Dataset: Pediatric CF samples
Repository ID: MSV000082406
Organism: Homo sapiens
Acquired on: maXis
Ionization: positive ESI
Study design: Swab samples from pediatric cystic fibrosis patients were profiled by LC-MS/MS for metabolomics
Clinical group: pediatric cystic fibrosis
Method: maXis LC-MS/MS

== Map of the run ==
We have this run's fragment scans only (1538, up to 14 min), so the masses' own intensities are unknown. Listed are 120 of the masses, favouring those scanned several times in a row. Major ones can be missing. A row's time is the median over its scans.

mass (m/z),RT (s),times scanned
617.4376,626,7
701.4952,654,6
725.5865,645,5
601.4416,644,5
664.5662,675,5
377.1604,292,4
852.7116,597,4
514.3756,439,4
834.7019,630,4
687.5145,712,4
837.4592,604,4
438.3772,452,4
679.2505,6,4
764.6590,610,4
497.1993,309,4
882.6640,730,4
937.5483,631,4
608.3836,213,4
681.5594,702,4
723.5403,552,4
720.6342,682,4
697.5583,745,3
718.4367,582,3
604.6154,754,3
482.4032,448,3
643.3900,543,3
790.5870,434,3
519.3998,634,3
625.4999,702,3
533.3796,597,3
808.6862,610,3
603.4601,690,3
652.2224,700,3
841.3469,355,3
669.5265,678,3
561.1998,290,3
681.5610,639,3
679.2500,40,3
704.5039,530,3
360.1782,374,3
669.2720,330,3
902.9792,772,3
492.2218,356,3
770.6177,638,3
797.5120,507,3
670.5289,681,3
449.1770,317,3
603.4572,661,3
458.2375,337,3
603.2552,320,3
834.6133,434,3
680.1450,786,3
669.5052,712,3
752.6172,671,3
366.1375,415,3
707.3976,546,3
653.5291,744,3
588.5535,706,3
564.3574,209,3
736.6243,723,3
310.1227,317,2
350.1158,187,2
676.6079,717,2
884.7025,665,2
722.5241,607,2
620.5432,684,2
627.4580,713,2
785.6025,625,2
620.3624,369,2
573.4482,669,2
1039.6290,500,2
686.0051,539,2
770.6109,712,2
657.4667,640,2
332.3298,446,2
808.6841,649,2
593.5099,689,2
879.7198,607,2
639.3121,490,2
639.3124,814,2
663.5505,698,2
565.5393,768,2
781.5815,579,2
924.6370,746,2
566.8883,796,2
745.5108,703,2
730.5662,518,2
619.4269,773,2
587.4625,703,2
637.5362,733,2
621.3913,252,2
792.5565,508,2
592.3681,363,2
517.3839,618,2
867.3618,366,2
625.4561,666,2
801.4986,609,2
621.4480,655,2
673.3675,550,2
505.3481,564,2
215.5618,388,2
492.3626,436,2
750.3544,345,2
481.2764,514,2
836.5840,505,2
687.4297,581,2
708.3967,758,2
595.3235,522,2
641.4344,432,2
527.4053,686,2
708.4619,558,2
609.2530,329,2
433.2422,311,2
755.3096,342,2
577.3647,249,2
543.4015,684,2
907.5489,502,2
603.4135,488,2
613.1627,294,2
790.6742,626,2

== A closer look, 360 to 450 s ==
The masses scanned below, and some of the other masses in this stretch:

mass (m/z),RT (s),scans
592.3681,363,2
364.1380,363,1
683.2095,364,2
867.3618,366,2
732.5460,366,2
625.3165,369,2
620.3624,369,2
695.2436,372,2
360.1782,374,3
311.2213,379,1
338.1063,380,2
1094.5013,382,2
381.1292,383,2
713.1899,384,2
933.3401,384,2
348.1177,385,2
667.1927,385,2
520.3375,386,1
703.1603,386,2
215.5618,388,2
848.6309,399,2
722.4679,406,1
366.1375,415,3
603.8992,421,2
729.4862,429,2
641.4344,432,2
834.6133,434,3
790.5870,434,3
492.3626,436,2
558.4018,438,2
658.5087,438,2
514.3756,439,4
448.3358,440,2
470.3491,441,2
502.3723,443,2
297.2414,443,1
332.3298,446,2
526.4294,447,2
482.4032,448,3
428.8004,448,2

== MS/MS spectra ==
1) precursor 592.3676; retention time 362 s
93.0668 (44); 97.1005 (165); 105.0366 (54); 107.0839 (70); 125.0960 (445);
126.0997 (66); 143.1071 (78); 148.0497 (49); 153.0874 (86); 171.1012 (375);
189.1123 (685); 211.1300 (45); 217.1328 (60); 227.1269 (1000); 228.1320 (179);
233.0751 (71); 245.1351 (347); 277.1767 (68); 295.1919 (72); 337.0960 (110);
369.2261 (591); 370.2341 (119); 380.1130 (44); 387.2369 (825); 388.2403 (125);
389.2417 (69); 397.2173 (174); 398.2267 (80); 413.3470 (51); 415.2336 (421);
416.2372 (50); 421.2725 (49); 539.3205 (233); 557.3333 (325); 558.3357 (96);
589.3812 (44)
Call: C29H54NO11+; most likely C29H50O11 as [M+NH4]+. No structure assigned.
Peak assignments: 557.3333 C29H49O10+ (H2O + NH3 lost); 539.3205 C29H47O9+ (2 H2O + NH3 lost); 415.2336 C21H35O8+ (C8H19NO3 lost); 387.2369 C20H35O7+; 370.2341 C20H34O6+•; 369.2261 C20H33O6+; 227.1269 C12H19O4+; 189.1123 C9H17O4+; 171.1012 C9H15O3+; 143.1071 C8H15O2+; 125.0960 C8H13O+; 97.1005 C7H13+

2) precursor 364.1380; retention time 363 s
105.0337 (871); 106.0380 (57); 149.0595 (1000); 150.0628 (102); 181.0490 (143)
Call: C18H22NO7+; most likely C18H18O7 as [M+NH4]+. No structure assigned.
Peak assignments: 181.0490 C9H9O4+ (C9H13NO3 lost); 149.0595 C9H9O2+; 105.0337 C7H5O+

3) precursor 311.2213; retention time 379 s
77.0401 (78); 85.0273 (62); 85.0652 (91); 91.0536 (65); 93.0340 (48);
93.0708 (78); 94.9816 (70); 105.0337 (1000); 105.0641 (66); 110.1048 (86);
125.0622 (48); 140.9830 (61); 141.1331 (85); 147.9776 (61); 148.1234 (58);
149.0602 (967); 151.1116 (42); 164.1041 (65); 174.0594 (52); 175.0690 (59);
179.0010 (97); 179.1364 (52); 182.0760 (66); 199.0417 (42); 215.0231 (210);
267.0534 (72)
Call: Tentative composition C18H31O4+. The call may need more than this one scan.
Peak assignments: 151.1116 C10H15O+ (C8H16O3 lost); 149.0602 C9H9O2+; 105.0337 C7H5O+; 93.0340 C6H5O+; 91.0536 C7H7+; 85.0652 C5H9O+; 85.0273 C4H5O2+

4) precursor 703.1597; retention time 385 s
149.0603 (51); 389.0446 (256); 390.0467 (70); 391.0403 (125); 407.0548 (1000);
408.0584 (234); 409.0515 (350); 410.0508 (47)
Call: Level 4: C28H32FN2O18+.
Peak assignments: 410.0508 C17H13FNO10+; 149.0603 C6H10FO3+

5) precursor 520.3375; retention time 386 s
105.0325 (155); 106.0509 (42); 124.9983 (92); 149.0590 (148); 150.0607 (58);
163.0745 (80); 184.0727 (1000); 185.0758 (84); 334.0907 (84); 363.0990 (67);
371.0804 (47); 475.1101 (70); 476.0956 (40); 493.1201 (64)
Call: C26H51NO7P+; most likely C26H50NO7P as [M+H]+. No structure assigned.
Peak assignments: 184.0727 C5H15NO4P+; 163.0745 C10H11O2+; 149.0590 C9H9O2+; 105.0325 C7H5O+

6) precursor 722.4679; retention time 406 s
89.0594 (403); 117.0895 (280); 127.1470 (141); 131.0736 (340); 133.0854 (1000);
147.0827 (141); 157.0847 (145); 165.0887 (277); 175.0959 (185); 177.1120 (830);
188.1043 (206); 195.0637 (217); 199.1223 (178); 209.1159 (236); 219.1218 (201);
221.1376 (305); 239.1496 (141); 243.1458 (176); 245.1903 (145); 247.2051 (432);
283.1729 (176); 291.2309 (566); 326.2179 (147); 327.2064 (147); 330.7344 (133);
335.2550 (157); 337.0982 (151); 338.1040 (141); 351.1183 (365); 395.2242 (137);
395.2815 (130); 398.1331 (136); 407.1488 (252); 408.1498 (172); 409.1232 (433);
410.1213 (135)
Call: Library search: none. Formula: undetermined. Fragments with one fitting formula: 127.1470 C9H19+, 89.0594 C4H9O2+. Possible markers: 89.0594 (polyethylene glycol unit).

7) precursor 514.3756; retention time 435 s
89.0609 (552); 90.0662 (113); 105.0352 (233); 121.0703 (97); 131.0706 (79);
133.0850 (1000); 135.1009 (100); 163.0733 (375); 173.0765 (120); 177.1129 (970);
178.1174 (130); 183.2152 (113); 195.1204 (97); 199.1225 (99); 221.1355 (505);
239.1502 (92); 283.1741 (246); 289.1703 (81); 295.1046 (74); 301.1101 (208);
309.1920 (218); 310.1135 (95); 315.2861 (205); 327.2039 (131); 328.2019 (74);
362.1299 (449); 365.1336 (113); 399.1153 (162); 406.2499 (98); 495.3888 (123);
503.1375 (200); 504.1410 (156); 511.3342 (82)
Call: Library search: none. Formula: undetermined. Fragments with one fitting formula: 135.1009 C6H15O3+, 131.0706 C6H11O3+.

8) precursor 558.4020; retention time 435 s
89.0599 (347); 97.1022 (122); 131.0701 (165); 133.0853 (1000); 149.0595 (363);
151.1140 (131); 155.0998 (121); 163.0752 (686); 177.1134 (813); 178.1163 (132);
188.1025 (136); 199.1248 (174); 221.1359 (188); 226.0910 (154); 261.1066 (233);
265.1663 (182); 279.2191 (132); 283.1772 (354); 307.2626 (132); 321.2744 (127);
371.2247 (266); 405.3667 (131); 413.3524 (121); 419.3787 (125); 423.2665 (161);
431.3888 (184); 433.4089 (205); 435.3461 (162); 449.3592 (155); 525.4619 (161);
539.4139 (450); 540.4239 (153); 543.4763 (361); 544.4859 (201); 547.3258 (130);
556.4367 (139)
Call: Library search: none. Formula: undetermined. Fragments with one fitting formula: 131.0701 C6H11O3+, 89.0599 C4H9O2+. Possible markers: 89.0599 (polyethylene glycol unit).

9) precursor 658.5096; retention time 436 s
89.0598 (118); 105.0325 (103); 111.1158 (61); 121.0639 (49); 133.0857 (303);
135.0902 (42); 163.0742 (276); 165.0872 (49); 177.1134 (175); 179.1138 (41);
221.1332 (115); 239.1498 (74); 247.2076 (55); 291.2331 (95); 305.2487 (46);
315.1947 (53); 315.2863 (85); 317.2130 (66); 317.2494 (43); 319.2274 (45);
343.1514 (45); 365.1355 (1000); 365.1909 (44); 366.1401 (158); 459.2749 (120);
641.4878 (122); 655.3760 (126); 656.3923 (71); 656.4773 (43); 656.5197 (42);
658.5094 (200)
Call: Ion formula C33H72NO11+; adduct and structure open. This scan alone may not settle the call.

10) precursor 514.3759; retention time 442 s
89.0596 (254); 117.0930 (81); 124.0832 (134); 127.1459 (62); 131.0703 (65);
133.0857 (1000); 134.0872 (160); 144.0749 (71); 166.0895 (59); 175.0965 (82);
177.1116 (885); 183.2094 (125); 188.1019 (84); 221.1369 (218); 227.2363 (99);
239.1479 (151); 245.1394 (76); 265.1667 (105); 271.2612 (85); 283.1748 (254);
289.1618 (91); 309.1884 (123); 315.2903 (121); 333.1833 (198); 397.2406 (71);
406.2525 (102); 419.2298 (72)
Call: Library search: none. Formula: undetermined. Fragments with one fitting formula: 133.0857 C6H13O3+, 131.0703 C6H11O3+, 89.0596 C4H9O2+. Possible markers: 133.0857 (polyethylene glycol unit), 89.0596 (polyethylene glycol unit).

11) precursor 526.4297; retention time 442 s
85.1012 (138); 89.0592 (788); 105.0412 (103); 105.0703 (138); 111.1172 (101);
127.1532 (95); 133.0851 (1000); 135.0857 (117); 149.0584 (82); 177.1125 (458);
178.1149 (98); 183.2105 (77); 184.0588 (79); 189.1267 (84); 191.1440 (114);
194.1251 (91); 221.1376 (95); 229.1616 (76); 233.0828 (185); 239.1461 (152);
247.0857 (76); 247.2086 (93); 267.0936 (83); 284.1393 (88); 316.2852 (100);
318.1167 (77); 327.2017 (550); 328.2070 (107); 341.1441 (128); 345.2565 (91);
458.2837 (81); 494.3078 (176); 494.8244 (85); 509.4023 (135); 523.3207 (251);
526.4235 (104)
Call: Tentative composition C27H60NO8+.
Peak assignments: 526.4235 C27H60NO8+ (precursor); 509.4023 C27H57O8+ (NH3 lost); 327.2017 C14H31O8+ (C13H29N lost); 189.1267 C13H17O+; 183.2105 C13H27+; 149.0584 C9H9O2+; 111.1172 C8H15+; 105.0703 C8H9+; 85.1012 C6H13+

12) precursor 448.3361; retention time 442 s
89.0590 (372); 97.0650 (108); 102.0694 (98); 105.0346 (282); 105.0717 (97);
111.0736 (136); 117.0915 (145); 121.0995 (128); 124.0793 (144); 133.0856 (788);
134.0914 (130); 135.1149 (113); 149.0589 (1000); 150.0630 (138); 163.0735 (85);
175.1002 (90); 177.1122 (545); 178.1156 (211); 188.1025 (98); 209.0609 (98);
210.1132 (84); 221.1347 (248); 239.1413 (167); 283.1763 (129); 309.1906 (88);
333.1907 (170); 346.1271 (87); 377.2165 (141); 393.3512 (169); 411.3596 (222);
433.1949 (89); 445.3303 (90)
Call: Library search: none. Formula: undetermined. Fragments with one fitting formula: 133.0856 C6H13O3+, 97.0650 C6H9O+, 89.0590 C4H9O2+. Possible markers: 133.0856 (polyethylene glycol unit), 89.0590 (polyethylene glycol unit).

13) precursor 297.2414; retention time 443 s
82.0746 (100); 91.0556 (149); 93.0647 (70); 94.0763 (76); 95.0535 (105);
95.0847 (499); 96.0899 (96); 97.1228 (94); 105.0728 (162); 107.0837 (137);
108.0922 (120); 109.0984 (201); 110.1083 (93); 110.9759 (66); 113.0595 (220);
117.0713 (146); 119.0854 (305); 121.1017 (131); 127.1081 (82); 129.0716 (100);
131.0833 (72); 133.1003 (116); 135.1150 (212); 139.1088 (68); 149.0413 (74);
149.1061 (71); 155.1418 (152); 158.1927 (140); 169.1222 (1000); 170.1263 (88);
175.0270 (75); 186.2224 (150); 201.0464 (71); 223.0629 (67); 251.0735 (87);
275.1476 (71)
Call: Ion formula C18H33O3+; adduct and structure open.
Peak assignments: 169.1222 C10H17O2+ (C8H16O lost); 155.1418 C10H19O+ (C8H14O2 lost); 133.1003 C10H13+; 121.1017 C9H13+ (C9H20O3 lost); 119.0854 C9H11+; 113.0595 C6H9O2+ (C12H24O lost); 95.0847 C7H11+

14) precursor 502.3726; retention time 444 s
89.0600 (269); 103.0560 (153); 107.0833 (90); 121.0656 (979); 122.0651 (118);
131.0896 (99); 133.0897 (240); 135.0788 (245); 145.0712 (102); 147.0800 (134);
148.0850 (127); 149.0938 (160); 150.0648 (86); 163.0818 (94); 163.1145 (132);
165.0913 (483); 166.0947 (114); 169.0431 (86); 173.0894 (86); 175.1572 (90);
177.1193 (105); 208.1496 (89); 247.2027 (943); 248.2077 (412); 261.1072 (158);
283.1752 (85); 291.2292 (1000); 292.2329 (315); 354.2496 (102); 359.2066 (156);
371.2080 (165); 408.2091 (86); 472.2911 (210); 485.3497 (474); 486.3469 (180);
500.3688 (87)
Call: Ion formula C27H52NO7+; adduct and structure open. This scan alone may not settle the call.

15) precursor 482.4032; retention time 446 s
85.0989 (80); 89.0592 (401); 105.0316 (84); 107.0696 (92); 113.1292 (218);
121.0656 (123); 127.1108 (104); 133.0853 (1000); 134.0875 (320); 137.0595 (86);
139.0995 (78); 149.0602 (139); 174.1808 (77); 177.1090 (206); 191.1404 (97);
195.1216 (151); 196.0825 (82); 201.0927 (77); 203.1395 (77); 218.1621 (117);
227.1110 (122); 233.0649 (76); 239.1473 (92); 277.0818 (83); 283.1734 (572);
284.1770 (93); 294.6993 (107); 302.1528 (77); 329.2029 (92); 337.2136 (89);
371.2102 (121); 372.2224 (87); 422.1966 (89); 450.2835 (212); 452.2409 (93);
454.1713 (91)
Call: C25H56NO7+; most likely C25H52O7 as [M+NH4]+. No structure assigned. This scan alone may not settle the call.
Peak assignments: 283.1734 C12H27O7+ (C13H29N lost); 239.1473 C10H23O6+; 227.1110 C8H19O7+; 195.1216 C8H19O5+; 149.0602 C9H9O2+; 137.0595 C8H9O2+; 127.1108 C8H15O+; 107.0696 C4H11O3+
Possible structures for C25H52O7 [M+NH4]+ (probability): CCCCCCCCCCCCCOCCOCCOCCOCCOCCOCCO (0.16); CC(C)CCCCCCCCCCOCCOCCOCCOCCOCCOCCO (0.12); something else (0.72)

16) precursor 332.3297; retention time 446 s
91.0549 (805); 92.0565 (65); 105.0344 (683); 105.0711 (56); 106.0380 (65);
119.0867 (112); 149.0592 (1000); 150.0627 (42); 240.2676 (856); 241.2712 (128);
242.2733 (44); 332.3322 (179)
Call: Tentative composition C23H42N+. This scan alone may not settle the call.

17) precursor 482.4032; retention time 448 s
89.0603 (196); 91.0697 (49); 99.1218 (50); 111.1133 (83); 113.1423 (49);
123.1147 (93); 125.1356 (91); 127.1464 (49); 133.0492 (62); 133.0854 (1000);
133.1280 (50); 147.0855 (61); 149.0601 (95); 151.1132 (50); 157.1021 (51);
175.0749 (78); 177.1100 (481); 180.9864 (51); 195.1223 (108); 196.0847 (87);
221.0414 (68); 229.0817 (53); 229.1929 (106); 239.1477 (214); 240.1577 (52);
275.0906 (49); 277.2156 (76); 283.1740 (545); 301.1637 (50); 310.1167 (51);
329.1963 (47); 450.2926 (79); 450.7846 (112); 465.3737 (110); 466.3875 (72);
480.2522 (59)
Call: C25H56NO7+; most likely C25H52O7 as [M+NH4]+. No structure assigned. This scan alone may not settle the call.
Peak assignments: 283.1740 C12H27O7+ (C13H29N lost); 240.1577 C13H22NO3+; 239.1477 C10H23O6+; 195.1223 C8H19O5+; 149.0601 C9H9O2+; 133.0492 C5H9O4+
Possible structures for C25H52O7 [M+NH4]+ (probability): CCCCCCCCCCCCCOCCOCCOCCOCCOCCOCCO (0.16); CC(C)CCCCCCCCCCOCCOCCOCCOCCOCCOCCO (0.12); something else (0.72)

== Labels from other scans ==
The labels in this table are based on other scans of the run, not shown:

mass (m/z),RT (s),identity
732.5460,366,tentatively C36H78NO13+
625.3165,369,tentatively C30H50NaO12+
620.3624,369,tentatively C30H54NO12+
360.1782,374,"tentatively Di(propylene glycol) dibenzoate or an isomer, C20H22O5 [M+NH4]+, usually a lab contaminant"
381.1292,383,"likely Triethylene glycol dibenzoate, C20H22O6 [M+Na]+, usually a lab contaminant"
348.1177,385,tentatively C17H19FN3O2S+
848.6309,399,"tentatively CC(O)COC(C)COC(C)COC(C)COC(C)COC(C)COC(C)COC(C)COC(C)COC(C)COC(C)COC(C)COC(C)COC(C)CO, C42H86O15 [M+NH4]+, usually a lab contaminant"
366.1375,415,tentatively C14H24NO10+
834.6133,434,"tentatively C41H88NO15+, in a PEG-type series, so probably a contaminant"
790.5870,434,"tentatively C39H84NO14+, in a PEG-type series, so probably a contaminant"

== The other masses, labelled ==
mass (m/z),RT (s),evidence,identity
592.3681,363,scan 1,probably C29H50O11 [M+NH4]+
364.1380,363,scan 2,probably C18H18O7 [M+NH4]+
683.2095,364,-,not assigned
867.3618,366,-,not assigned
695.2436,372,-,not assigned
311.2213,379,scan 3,tentatively C18H31O4+
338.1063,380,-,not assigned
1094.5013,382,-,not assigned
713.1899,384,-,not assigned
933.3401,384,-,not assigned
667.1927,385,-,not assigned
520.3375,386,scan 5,probably C26H50NO7P [M+H]+
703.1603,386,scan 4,C28H32FN2O18+
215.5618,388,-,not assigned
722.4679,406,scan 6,not assigned
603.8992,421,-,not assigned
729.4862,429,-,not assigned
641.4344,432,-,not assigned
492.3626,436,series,"likely an ethoxylated polymer, one of a series 44.026 Da apart in neutral mass"
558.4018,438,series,"likely an ethoxylated polymer, one of a series 44.026 Da apart in neutral mass"
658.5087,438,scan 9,"probably C33H72NO11+, in a PEG-type series, so probably a contaminant"
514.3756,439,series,"likely an ethoxylated polymer, one of a series 44.026 Da apart in neutral mass"
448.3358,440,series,"likely an ethoxylated polymer, one of a series 44.026 Da apart in neutral mass"
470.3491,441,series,"likely an ethoxylated polymer, one of a series 44.026 Da apart in neutral mass"
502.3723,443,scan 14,probably C27H52NO7+
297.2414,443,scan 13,C18H33O3+
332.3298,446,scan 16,tentatively C23H42N+
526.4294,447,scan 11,"tentatively C27H60NO8+, in a PEG-type series, so probably a contaminant"
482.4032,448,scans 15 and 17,"probably C25H52O7 [M+NH4]+, in a PEG-type series, so probably a contaminant"
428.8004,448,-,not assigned